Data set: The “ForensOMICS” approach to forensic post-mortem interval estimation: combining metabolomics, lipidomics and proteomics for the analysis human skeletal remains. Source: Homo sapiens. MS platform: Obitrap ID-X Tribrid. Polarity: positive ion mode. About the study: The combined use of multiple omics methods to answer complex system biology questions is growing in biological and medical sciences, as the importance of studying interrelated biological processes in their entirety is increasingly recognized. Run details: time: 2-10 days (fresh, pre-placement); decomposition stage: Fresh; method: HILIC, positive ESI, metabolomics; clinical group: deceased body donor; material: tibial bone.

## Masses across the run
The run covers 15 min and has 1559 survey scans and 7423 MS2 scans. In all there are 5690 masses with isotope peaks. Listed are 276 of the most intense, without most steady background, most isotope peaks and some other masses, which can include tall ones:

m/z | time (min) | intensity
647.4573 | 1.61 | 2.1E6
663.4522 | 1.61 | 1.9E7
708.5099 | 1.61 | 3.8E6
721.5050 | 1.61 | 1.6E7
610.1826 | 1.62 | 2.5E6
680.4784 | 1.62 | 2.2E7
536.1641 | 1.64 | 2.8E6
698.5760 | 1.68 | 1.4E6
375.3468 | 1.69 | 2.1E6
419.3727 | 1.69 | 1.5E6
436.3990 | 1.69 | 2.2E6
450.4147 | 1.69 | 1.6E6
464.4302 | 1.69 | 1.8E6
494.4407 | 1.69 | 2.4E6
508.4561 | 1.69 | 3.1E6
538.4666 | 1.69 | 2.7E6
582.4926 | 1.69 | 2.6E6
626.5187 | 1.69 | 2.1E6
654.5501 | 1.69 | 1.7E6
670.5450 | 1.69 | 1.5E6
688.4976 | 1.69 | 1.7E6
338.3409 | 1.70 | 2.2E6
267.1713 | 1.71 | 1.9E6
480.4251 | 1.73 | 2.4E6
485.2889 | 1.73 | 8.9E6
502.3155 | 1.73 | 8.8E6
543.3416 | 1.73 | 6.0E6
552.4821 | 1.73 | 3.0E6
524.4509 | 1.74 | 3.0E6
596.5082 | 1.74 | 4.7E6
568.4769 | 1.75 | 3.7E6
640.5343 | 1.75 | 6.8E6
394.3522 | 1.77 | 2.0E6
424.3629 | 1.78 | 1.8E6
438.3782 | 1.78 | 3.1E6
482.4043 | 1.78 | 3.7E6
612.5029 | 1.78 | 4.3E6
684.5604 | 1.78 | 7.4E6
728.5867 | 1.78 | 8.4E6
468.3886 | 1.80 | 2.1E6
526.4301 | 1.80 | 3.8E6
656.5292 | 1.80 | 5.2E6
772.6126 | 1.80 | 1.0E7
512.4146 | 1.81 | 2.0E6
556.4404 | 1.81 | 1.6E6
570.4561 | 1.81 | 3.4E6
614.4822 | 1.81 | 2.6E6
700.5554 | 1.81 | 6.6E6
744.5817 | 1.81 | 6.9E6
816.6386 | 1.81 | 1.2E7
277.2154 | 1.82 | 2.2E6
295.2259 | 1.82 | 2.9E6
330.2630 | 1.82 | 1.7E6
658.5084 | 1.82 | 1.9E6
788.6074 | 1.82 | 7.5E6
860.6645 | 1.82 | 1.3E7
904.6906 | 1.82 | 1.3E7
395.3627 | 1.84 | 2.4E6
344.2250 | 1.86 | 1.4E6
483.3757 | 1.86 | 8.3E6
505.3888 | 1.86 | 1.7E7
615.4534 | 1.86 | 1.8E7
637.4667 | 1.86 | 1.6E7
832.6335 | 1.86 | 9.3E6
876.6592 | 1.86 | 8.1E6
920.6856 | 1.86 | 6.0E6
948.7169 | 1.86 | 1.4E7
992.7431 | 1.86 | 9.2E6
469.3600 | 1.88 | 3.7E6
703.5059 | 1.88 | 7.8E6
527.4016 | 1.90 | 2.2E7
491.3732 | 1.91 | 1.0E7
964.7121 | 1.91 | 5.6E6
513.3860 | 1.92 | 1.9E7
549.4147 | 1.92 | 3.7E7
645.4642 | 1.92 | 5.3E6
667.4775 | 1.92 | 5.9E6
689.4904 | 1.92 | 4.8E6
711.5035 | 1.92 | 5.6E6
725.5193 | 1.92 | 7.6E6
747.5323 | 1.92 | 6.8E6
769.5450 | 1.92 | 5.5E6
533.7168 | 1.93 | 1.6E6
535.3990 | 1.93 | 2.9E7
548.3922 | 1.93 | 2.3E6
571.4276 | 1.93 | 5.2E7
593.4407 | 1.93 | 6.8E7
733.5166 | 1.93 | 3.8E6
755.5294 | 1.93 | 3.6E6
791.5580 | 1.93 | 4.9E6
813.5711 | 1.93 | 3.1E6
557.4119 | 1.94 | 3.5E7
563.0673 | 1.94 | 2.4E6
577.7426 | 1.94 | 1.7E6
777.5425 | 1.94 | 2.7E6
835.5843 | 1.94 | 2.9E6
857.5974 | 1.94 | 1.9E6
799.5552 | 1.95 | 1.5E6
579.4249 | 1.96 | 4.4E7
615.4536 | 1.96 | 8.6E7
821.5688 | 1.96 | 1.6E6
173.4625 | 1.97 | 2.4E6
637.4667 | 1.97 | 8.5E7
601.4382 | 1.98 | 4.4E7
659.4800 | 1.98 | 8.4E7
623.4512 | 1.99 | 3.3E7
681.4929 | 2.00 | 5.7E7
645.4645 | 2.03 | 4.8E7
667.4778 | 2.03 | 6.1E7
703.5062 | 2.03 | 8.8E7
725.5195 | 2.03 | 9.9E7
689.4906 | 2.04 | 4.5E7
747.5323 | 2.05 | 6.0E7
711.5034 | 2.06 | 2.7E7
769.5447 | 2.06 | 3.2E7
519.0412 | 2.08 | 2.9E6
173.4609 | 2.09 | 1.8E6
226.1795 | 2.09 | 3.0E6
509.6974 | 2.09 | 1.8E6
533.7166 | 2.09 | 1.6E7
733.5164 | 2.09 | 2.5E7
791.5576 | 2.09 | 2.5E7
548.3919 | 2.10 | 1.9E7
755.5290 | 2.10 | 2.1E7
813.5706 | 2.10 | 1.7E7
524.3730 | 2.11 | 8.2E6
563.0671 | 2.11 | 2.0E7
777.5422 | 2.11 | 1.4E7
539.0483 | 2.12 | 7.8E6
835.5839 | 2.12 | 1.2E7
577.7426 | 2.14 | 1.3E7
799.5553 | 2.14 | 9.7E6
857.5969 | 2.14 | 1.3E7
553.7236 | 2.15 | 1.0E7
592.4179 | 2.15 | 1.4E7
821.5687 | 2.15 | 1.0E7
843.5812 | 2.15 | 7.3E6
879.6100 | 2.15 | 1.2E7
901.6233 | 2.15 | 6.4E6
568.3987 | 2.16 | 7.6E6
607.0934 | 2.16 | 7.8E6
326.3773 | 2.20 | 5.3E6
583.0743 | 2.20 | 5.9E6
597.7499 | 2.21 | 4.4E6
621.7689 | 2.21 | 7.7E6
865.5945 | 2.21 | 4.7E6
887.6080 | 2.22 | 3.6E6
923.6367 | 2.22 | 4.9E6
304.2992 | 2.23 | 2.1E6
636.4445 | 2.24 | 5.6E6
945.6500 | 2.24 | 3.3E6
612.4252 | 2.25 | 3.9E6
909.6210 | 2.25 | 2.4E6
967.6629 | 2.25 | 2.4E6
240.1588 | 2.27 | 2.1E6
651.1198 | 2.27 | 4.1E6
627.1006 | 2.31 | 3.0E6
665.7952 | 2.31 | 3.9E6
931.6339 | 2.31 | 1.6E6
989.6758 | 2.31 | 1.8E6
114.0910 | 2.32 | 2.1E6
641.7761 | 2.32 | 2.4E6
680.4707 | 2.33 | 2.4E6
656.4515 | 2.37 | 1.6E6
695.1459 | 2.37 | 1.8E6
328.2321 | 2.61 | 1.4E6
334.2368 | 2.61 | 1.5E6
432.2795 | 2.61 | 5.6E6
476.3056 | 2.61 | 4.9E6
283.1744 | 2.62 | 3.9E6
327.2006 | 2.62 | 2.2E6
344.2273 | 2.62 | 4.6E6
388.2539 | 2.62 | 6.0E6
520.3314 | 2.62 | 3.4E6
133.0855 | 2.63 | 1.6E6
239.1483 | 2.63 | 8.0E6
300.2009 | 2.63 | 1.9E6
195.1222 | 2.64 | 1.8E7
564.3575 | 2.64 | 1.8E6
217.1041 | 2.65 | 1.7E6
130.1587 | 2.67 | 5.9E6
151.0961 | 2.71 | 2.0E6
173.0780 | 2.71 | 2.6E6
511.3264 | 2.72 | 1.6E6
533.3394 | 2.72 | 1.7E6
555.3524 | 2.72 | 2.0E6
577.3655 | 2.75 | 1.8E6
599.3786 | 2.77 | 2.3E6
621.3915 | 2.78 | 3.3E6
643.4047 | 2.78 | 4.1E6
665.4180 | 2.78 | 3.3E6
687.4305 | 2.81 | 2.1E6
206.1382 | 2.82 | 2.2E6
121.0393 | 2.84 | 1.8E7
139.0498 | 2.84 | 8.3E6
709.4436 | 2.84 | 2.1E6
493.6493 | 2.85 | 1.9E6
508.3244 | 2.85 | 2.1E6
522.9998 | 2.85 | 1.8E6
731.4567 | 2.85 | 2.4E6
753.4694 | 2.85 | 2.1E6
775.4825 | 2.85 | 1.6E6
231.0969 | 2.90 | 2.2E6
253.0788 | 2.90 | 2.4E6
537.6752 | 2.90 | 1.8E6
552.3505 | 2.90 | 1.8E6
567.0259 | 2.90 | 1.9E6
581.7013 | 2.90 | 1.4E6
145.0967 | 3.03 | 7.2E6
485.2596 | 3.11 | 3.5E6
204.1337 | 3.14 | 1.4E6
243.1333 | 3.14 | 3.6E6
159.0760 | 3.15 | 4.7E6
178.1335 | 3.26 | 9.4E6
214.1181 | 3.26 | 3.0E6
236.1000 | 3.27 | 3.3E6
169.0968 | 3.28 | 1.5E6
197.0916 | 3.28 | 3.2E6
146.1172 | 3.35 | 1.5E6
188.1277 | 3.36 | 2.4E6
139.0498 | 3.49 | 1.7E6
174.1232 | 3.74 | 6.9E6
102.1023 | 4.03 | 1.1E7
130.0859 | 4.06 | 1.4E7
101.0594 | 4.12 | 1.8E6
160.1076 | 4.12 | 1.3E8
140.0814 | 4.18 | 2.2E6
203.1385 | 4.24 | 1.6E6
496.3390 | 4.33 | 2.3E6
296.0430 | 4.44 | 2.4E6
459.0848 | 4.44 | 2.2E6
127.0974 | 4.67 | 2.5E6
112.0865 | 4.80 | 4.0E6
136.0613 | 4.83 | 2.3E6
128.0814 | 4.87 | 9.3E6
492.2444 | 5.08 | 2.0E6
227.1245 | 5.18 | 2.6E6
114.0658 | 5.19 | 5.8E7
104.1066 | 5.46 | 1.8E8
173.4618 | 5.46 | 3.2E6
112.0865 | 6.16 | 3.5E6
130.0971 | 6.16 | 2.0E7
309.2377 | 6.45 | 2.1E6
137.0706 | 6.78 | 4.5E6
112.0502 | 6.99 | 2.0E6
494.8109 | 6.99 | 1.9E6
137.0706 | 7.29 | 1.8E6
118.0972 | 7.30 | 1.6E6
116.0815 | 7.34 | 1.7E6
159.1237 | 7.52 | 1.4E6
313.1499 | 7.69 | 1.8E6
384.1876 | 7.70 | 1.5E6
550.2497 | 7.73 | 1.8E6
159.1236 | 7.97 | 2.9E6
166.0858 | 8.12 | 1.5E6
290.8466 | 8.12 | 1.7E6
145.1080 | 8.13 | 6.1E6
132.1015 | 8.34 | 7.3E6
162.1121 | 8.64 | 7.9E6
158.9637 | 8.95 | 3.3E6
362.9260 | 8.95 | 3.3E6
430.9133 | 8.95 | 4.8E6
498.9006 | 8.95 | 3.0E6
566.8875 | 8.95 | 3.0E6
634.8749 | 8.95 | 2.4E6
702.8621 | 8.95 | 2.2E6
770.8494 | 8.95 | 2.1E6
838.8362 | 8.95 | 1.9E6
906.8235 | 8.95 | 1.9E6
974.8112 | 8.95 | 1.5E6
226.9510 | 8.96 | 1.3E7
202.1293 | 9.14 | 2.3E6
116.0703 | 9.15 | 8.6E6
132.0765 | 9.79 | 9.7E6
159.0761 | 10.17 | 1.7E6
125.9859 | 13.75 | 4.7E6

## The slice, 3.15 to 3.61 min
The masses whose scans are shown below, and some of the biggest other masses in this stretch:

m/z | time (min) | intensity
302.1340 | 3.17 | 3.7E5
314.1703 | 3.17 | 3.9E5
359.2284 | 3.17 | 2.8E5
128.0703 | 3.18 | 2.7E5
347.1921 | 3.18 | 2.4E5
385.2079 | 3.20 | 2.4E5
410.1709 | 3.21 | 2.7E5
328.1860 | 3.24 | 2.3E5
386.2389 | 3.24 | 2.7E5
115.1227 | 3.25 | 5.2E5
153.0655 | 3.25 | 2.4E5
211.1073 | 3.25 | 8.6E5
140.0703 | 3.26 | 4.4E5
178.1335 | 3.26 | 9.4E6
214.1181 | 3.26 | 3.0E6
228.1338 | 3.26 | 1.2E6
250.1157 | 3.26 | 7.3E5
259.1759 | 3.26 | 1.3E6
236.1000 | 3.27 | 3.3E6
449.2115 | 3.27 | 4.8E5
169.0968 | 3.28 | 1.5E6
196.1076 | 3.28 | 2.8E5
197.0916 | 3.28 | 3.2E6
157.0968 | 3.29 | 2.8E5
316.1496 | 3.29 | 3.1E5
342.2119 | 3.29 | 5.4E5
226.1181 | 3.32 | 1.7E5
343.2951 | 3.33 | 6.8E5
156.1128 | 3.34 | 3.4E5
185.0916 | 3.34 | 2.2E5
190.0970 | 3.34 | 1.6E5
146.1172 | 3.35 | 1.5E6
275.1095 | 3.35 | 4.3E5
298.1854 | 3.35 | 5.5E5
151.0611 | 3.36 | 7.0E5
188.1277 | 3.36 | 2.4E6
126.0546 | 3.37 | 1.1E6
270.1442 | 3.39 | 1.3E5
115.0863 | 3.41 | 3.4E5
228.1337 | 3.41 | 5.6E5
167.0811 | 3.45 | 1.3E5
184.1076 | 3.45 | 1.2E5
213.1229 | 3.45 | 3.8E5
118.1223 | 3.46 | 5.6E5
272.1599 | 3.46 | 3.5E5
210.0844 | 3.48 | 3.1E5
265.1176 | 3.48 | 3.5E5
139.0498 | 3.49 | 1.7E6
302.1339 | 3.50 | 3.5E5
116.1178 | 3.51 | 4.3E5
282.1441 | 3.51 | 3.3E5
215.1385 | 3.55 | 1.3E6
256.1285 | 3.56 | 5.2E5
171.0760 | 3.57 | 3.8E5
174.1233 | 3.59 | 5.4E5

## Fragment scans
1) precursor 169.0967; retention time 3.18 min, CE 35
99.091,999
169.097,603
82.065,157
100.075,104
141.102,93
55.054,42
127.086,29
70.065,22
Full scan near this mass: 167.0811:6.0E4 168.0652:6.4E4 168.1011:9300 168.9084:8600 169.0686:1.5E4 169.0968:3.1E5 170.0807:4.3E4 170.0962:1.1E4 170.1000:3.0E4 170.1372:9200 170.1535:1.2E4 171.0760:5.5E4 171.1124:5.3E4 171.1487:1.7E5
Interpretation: Ion formula C8H13N2O2+; adduct and structure open. Estimated probability 1.00.
Peaks: 169.097 = C8H13N2O2+ (precursor) | 141.102 = C7H13N2O+ (loss of CO) | 100.075 = C5H10NO+ (loss of C3H3NO) | 99.091 = C5H11N2+ (loss of C3H2O2) | 82.065 = C5H8N+ (loss of C3H5NO2) | 55.054 = C4H7+ (loss of C4H6N2O2)

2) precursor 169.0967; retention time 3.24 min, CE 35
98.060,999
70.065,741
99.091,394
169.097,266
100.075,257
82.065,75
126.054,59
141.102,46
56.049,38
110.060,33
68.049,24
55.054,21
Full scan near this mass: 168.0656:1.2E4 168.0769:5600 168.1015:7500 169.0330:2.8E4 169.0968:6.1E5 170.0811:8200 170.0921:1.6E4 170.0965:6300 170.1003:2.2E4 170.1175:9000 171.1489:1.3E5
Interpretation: Ion formula C8H13N2O2+; adduct and structure open. Estimated probability 1.00.
Peaks: 169.097 = C8H13N2O2+ (precursor) | 141.102 = C7H13N2O+ (loss of CO) | 126.054 = C6H8NO2+ (loss of C2H5N) | 100.075 = C5H10NO+ (loss of C3H3NO) | 99.091 = C5H11N2+ (loss of C3H2O2) | 98.060 = C5H8NO+ (loss of C3H5NO) | 82.065 = C5H8N+ (loss of C3H5NO2) | 70.065 = C4H8N+ (loss of C4H5NO2)

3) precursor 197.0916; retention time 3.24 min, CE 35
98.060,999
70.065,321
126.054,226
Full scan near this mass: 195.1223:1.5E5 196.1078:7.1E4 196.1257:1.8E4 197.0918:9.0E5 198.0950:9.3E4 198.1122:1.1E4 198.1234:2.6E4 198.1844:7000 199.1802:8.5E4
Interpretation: Ion formula C9H13N2O3+; adduct and structure open. Estimated probability 0.99.
Ranked candidates for C9H14N2O4 [M+H-H2O]+: 2-[[2-(2-oxopyrrolidin-1-yl)acetyl]amino]propanoic acid, CC(NC(=O)CN1CCCC1=O)C(=O)O: 23% | something else: 77%
Peaks: 126.054 = C6H8NO2+ (loss of C3H5NO) | 98.060 = C5H8NO+ (loss of C4H5NO2) | 70.065 = C4H8N+ (loss of C5H5NO3)

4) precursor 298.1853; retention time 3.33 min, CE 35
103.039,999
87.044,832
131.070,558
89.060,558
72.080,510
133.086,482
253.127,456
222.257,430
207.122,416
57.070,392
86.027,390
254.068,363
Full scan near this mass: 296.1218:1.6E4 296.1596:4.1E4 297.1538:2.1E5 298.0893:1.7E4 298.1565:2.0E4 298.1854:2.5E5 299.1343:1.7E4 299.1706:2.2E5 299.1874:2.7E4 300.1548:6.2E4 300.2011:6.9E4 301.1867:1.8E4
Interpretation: Ion formula C12H28NO7+; adduct and structure open. Estimated probability 0.99.
Peaks: 253.127 = C10H21O7+ (loss of C2H7N) | 207.122 = C9H19O5+ (loss of C3H9NO2) | 133.086 = C6H13O3+ (loss of C6H15NO4) | 131.070 = C6H11O3+ | 103.039 = C4H7O3+ | 89.060 = C4H9O2+ | 87.044 = C4H7O2+ | 57.070 = C4H9+

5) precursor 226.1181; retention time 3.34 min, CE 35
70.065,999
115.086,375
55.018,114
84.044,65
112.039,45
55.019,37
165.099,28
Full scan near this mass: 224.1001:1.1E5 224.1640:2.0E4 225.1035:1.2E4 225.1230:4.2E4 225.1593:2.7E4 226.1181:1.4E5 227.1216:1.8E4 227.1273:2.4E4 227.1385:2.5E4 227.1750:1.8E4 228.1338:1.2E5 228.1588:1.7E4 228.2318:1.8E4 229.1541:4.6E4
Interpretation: Likely 1-[2-(prop-2-enoylamino)acetyl]pyrrolidine-2-carboxamide, C=CC(=O)NCC(=O)N1CCCC1C(N)=O or a close isomer (C10H15N3O3, [M+H]+). Estimated probability 0.77. Likely class: Carboxylic acids and derivatives.
Peaks: 115.086 = C5H11N2O+ (loss of C5H5NO2) | 112.039 = C5H6NO2+ (loss of C5H10N2O) | 84.044 = C4H6NO+ (loss of C6H10N2O2) | 70.065 = C4H8N+ (loss of C6H8N2O3) | 55.018 = C3H3O+ (loss of C7H13N3O2)

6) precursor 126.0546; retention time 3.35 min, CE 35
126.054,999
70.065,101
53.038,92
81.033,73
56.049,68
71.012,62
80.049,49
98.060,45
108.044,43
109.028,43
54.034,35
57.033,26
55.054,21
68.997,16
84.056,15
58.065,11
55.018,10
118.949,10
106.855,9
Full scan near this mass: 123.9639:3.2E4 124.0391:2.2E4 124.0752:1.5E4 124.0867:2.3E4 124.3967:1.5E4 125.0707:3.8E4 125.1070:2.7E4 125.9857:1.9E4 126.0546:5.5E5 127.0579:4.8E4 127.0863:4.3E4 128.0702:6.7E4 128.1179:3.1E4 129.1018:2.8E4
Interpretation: Ion formula C6H8NO2+; adduct and structure open. Estimated probability 1.00.
Peaks: 126.054 = C6H8NO2+ (precursor) | 109.028 = C6H5O2+ (loss of NH3) | 108.044 = C6H6NO+ (loss of H2O) | 98.060 = C5H8NO+ (loss of CO) | 81.033 = C5H5O+ (loss of CH3NO) | 80.049 = C5H6N+ (loss of CH2O2) | 71.012 = C3H3O2+ (loss of C3H5N) | 70.065 = C4H8N+ (loss of C2O2) | 68.997 = C3HO2+ (loss of C3H7N) | 57.033 = C3H5O+ (loss of C3H3NO) | 56.049 = C3H6N+ (loss of C3H2O2) | 55.054 = C4H7+ (loss of C2HNO2) | 55.018 = C3H3O+ (loss of C3H5NO) | 54.034 = C3H4N+ (loss of C3H4O2) | 53.038 = C4H5+ (loss of C2H3NO2)

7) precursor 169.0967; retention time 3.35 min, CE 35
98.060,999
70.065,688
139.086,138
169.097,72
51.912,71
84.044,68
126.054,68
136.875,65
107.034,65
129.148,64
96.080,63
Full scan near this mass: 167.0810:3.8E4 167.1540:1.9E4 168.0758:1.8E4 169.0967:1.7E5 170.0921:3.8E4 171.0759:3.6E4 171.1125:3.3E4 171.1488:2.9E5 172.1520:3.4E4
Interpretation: Ion formula C8H13N2O2+; adduct and structure open. Estimated probability 1.00.
Peaks: 169.097 = C8H13N2O2+ (precursor) | 139.086 = C7H11N2O+ (loss of CH2O) | 126.054 = C6H8NO2+ (loss of C2H5N) | 98.060 = C5H8NO+ (loss of C3H5NO) | 96.080 = C6H10N+ (loss of C2H3NO2) | 84.044 = C4H6NO+ (loss of C4H7NO) | 70.065 = C4H8N+ (loss of C4H5NO2)

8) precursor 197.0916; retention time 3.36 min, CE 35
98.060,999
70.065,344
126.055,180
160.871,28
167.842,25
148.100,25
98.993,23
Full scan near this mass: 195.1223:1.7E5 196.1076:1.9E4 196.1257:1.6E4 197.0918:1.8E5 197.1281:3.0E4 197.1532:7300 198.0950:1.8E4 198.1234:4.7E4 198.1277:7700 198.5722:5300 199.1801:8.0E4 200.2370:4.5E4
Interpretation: Ion formula C9H13N2O3+; adduct and structure open. Estimated probability 0.99.
Peaks: 126.055 = C6H8NO2+ (loss of C3H5NO) | 98.060 = C5H8NO+ (loss of C4H5NO2) | 70.065 = C4H8N+ (loss of C5H5NO3)

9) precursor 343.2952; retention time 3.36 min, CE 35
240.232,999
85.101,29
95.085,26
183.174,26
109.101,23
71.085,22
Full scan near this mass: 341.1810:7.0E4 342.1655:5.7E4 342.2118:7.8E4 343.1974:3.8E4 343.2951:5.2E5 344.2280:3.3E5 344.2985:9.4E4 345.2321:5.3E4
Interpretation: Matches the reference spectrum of Lauramidopropyl betaine. Formula C19H39N2O3, ion [M]+, structure CCCCCCCCCCCC(=O)NCCC[N+](C)(C)CC(=O)O. Chain isomers are possible. (Carboxylic acids and derivatives).
Peaks: 240.232 = C15H30NO+ (loss of C4H9NO2) | 109.101 = C8H13+ | 95.085 = C7H11+ | 85.101 = C6H13+ | 71.085 = C5H11+

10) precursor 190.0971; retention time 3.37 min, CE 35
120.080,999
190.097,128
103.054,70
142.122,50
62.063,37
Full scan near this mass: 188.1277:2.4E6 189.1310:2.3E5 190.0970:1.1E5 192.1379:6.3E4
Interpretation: Ion C10H12N3O+, likely [M+H]+ of C10H11N3O; structure open. Estimated probability 0.85.
Peaks: 190.097 = C10H12N3O+ (precursor) | 120.080 = C8H10N+ (loss of C2H2N2O) | 103.054 = C8H7+ (loss of C2H5N3O)

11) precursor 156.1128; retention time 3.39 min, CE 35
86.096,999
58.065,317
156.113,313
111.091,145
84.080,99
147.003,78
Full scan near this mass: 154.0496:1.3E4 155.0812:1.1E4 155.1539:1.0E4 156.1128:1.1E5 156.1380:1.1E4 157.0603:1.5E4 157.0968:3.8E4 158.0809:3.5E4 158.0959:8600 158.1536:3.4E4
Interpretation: Ion C7H14N3O+, likely [M+H]+ of C7H13N3O; structure open. Estimated probability 0.97.
Peaks: 156.113 = C7H14N3O+ (precursor) | 111.091 = C6H11N2+ (loss of CH3NO) | 86.096 = C5H12N+ (loss of C2H2N2O) | 84.080 = C5H10N+ (loss of C2H4N2O) | 58.065 = C3H8N+ (loss of C4H6N2O)

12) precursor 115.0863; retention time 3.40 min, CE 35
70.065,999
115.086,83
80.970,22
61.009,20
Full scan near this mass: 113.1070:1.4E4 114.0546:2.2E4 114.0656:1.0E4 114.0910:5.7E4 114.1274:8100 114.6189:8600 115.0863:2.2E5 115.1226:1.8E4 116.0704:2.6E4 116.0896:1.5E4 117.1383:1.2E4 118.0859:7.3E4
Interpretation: Ion formula C5H11N2O+; adduct and structure open. Estimated probability 1.00. Likely class: Carboxylic acids and derivatives. May be an in-source fragment.
Peaks: 115.086 = C5H11N2O+ (precursor) | 70.065 = C4H8N+ (loss of CH3NO)

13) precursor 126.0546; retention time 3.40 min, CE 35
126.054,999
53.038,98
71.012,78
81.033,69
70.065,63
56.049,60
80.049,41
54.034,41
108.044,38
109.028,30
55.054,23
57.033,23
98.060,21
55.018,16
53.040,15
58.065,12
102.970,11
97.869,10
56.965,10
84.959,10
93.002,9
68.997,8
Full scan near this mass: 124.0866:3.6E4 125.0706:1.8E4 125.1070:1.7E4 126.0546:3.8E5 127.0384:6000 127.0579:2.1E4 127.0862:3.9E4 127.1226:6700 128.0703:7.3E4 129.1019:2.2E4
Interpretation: Ion formula C6H8NO2+; adduct and structure open. Estimated probability 1.00.
Peaks: 126.054 = C6H8NO2+ (precursor) | 109.028 = C6H5O2+ (loss of NH3) | 108.044 = C6H6NO+ (loss of H2O) | 98.060 = C5H8NO+ (loss of CO) | 81.033 = C5H5O+ (loss of CH3NO) | 80.049 = C5H6N+ (loss of CH2O2) | 71.012 = C3H3O2+ (loss of C3H5N) | 70.065 = C4H8N+ (loss of C2O2) | 68.997 = C3HO2+ (loss of C3H7N) | 57.033 = C3H5O+ (loss of C3H3NO) | 56.049 = C3H6N+ (loss of C3H2O2) | 55.054 = C4H7+ (loss of C2HNO2) | 55.018 = C3H3O+ (loss of C3H5NO) | 54.034 = C3H4N+ (loss of C3H4O2) | 53.038 = C4H5+ (loss of C2H3NO2)

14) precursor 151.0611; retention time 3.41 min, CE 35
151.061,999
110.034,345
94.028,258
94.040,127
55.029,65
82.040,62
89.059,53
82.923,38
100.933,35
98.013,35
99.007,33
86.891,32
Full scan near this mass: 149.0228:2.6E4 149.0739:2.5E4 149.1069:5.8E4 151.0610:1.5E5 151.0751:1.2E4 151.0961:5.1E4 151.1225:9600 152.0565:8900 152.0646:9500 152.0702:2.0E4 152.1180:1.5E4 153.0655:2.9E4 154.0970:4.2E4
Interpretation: Ion formula C6H7N4O+; adduct and structure open. Estimated probability 1.00. Likely class: Imidazopyrimidines.
Peaks: 151.061 = C6H7N4O+ (precursor) | 110.034 = C4H4N3O+ (loss of C2H3N) | 94.040 = C4H4N3+ (loss of C2H3NO) | 94.028 = C5H4NO+ (loss of CH3N3) | 82.040 = C3H4N3+ (loss of C3H3NO) | 55.029 = C2H3N2+ (loss of C4H4N2O)

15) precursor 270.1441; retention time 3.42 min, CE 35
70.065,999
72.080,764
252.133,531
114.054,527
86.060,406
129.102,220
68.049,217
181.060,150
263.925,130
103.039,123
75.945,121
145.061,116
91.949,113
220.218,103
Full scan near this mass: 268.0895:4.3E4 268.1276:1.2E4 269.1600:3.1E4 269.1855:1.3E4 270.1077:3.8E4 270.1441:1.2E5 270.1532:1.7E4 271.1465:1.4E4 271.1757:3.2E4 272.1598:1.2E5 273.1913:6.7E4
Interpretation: Ion C12H20N3O4+, likely [M+H]+ of C12H19N3O4; structure open. Estimated probability 0.76. Likely class: Carboxylic acids and derivatives.
Peaks: 252.133 = C12H18N3O3+ (loss of H2O) | 181.060 = C8H9N2O3+ (loss of C4H11NO) | 145.061 = C5H9N2O3+ (loss of C7H11NO) | 129.102 = C6H13N2O+ (loss of C6H7NO3) | 114.054 = C5H8NO2+ (loss of C7H12N2O2) | 103.039 = C4H7O3+ (loss of C8H13N3O) | 86.060 = C4H8NO+ (loss of C8H12N2O3) | 72.080 = C4H10N+ (loss of C8H10N2O4) | 70.065 = C4H8N+ | 68.049 = C4H6N+

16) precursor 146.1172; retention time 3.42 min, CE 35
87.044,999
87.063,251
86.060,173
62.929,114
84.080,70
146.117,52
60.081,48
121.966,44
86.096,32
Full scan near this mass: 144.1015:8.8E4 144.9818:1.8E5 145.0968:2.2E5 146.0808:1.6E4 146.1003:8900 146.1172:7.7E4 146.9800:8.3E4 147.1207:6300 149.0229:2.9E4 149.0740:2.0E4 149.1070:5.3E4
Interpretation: Ion formula C7H16NO2+; adduct and structure open. Estimated probability 1.00.
Peaks: 146.117 = C7H16NO2+ (precursor) | 87.044 = C4H7O2+ (loss of C3H9N) | 86.060 = C4H8NO+ (loss of C3H8O) | 84.080 = C5H10N+ (loss of C2H6O2) | 60.081 = C3H10N+ (loss of C4H6O2)

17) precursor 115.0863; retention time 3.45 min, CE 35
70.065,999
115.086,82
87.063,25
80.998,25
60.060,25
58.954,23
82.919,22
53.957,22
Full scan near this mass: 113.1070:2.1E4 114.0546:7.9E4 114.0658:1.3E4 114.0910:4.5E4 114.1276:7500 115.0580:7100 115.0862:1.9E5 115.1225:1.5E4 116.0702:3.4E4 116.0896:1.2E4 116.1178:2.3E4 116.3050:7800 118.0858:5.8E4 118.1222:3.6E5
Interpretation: Ion formula C5H11N2O+; adduct and structure open. May be an in-source fragment. Estimated probability 1.00.
Peaks: 115.086 = C5H11N2O+ (precursor) | 70.065 = C4H8N+ (loss of CH3NO)

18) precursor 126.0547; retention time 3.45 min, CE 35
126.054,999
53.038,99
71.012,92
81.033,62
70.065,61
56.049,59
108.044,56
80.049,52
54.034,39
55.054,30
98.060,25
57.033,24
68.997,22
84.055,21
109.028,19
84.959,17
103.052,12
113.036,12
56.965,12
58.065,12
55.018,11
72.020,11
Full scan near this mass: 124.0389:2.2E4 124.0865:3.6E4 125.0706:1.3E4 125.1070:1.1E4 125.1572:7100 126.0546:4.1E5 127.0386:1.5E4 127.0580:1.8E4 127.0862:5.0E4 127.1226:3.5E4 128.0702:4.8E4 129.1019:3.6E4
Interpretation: Ion formula C6H8NO2+; adduct and structure open. Estimated probability 1.00.
Peaks: 126.054 = C6H8NO2+ (precursor) | 109.028 = C6H5O2+ (loss of NH3) | 108.044 = C6H6NO+ (loss of H2O) | 98.060 = C5H8NO+ (loss of CO) | 81.033 = C5H5O+ (loss of CH3NO) | 80.049 = C5H6N+ (loss of CH2O2) | 71.012 = C3H3O2+ (loss of C3H5N) | 70.065 = C4H8N+ (loss of C2O2) | 68.997 = C3HO2+ (loss of C3H7N) | 57.033 = C3H5O+ (loss of C3H3NO) | 56.049 = C3H6N+ (loss of C3H2O2) | 55.054 = C4H7+ (loss of C2HNO2) | 55.018 = C3H3O+ (loss of C3H5NO) | 54.034 = C3H4N+ (loss of C3H4O2) | 53.038 = C4H5+ (loss of C2H3NO2)

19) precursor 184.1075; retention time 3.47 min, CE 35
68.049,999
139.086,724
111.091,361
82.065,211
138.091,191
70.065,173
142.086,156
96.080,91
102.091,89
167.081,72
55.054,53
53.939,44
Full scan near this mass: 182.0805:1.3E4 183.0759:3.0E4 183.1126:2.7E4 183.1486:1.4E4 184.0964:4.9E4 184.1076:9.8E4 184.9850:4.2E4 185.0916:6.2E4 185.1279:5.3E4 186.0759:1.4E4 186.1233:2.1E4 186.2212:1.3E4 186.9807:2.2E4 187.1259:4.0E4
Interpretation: Ion C8H14N3O2+, likely [M+H]+ of C8H13N3O2; structure open. Estimated probability 0.95. Likely class: Carboxylic acids and derivatives.
Peaks: 167.081 = C8H11N2O2+ (loss of NH3) | 142.086 = C7H12NO2+ (loss of CH2N2) | 139.086 = C7H11N2O+ (loss of CH3NO) | 111.091 = C6H11N2+ (loss of C2H3NO2) | 102.091 = C5H12NO+ (loss of C3H2N2O) | 96.080 = C6H10N+ (loss of C2H4N2O2) | 82.065 = C5H8N+ (loss of C3H6N2O2) | 70.065 = C4H8N+ (loss of C4H6N2O2) | 68.049 = C4H6N+ (loss of C4H8N2O2) | 55.054 = C4H7+ (loss of C4H7N3O2)

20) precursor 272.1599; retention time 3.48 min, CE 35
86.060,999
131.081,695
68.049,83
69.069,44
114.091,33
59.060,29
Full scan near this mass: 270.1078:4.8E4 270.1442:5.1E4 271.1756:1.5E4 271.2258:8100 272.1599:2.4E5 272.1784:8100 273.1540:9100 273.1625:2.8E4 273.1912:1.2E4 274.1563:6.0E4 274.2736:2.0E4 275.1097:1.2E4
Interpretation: Ion C12H22N3O4+, likely [M+H]+ of C12H21N3O4; structure open. Estimated probability 1.00. Likely class: Carboxylic acids and derivatives.
Peaks: 131.081 = C5H11N2O2+ (loss of C7H11NO2) | 86.060 = C4H8NO+ (loss of C8H14N2O3) | 69.069 = C5H9+ | 68.049 = C4H6N+

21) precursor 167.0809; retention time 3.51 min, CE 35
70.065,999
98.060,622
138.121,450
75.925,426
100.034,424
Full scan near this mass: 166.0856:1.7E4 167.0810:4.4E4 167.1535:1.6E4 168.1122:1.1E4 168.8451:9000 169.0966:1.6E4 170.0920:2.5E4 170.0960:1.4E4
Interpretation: Ion C8H11N2O2+, likely [M+H]+ of C8H10N2O2; structure open. Estimated probability 0.80.
Peaks: 98.060 = C5H8NO+ (loss of C3H3NO) | 70.065 = C4H8N+ (loss of C4H3NO2)

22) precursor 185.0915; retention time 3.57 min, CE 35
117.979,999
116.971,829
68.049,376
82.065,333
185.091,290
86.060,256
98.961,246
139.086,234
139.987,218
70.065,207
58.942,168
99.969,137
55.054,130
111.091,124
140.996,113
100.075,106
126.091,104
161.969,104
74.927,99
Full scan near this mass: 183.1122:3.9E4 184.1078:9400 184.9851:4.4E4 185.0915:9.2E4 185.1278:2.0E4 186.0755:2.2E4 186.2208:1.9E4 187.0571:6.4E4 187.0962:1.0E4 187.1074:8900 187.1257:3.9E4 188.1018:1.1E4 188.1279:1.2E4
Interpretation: Ion formula probably C8H13N2O3+. Much of the strong signal is not assigned to this ion.

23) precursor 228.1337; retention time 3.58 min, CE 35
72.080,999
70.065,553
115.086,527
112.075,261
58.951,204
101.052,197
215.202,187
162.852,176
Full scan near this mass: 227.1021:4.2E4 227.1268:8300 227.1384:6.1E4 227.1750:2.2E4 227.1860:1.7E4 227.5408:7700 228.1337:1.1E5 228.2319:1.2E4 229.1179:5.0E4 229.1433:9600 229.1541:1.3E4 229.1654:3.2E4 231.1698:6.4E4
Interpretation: Ion formula probably C10H18N3O3+. This scan alone may not settle the call. Estimated probability 0.83.
Peaks: 115.086 = C5H11N2O+ (loss of C5H7NO2) | 112.075 = C6H10NO+ (loss of C4H8N2O2) | 72.080 = C4H10N+ (loss of C6H8N2O3) | 70.065 = C4H8N+ (loss of C6H10N2O3)

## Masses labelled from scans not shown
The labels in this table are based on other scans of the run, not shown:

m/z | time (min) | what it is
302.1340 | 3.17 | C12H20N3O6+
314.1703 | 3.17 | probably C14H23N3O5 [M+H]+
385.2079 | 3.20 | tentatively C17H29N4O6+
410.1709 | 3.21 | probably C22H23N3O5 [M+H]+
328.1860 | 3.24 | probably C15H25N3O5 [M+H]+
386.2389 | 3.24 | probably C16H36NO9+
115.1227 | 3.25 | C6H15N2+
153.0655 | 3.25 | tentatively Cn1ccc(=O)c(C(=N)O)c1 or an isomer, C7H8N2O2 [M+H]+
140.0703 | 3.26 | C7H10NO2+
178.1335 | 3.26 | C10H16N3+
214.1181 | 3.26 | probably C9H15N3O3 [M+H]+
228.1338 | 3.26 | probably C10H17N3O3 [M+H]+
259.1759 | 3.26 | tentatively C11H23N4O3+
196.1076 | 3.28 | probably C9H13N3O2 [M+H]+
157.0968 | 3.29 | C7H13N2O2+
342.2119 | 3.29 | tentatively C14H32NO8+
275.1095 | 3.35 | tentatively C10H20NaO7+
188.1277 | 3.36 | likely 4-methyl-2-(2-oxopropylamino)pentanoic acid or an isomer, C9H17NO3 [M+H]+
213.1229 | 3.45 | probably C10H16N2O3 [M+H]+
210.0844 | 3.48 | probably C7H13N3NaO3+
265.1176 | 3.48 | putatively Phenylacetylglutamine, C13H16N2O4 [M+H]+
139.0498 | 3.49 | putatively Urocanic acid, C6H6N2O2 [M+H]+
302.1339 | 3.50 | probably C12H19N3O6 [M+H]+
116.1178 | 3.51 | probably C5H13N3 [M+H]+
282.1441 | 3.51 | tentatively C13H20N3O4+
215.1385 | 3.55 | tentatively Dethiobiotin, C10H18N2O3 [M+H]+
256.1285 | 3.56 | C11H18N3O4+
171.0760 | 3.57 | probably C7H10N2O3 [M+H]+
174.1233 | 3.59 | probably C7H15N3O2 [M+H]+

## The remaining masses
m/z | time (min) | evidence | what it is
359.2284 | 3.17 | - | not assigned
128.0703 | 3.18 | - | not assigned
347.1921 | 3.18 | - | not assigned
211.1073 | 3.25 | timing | probably [M+H-NH3]+ of the molecule that gives 228.1338 (C10H17N3O3)
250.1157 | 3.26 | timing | probably [M+Na]+ of the molecule that gives 228.1338 (C10H17N3O3)
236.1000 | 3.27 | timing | probably [M+Na]+ of the molecule that gives 214.1181 (C9H15N3O3)
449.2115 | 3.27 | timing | probably [2M+Na]+ of the molecule that gives 214.1181 (C9H15N3O3)
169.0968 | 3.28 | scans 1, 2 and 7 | C8H13N2O2+
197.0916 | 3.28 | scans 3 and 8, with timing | probably [M+H-NH3]+ of the molecule that gives 214.1181 (C9H15N3O3)
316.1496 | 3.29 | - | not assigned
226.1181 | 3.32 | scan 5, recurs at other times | likely 1-[2-(prop-2-enoylamino)acetyl]pyrrolidine-2-carboxamide or an isomer, C10H15N3O3 [M+H]+ (perhaps background, or a peak's tail)
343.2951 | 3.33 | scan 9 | putatively Lauramidopropyl betaine or an isomer, C19H39N2O3 [M]+, usually a lab contaminant
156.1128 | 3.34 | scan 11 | probably C7H13N3O [M+H]+
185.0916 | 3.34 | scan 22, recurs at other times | tentatively C8H13N2O3+ (the spectrum may be mixed) (perhaps background, or a peak's tail)
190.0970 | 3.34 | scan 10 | probably C10H11N3O [M+H]+
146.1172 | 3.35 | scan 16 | C7H16NO2+
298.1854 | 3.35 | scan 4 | C12H28NO7+
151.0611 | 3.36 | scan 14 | C6H7N4O+
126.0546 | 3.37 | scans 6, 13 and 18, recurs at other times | C6H8NO2+ (perhaps background, or a peak's tail)
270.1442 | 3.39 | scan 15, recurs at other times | probably C12H19N3O4 [M+H]+ (perhaps background, or a peak's tail)
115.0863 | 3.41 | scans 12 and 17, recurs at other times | C5H11N2O+ (perhaps background, or a peak's tail)
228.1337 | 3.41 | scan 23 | tentatively C10H18N3O3+
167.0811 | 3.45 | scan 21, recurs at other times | probably C8H10N2O2 [M+H]+ (perhaps background, or a peak's tail)
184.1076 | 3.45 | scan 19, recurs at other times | probably C8H13N3O2 [M+H]+ (perhaps background, or a peak's tail)
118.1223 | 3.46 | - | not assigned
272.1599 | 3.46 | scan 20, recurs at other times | probably C12H21N3O4 [M+H]+ (perhaps background, or a peak's tail)

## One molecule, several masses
- At 3.26 min, 4 masses probably come from one molecule, C9H15N3O3: 214.1181 [M+H]+, 236.1000 [M+Na]+, 449.2115 [2M+Na]+ and 197.0916 [M+H-NH3]+.
- At 3.26 min, 3 masses probably come from one molecule, C10H17N3O3: 228.1338 [M+H]+, 250.1157 [M+Na]+ and 211.1073 [M+H-NH3]+.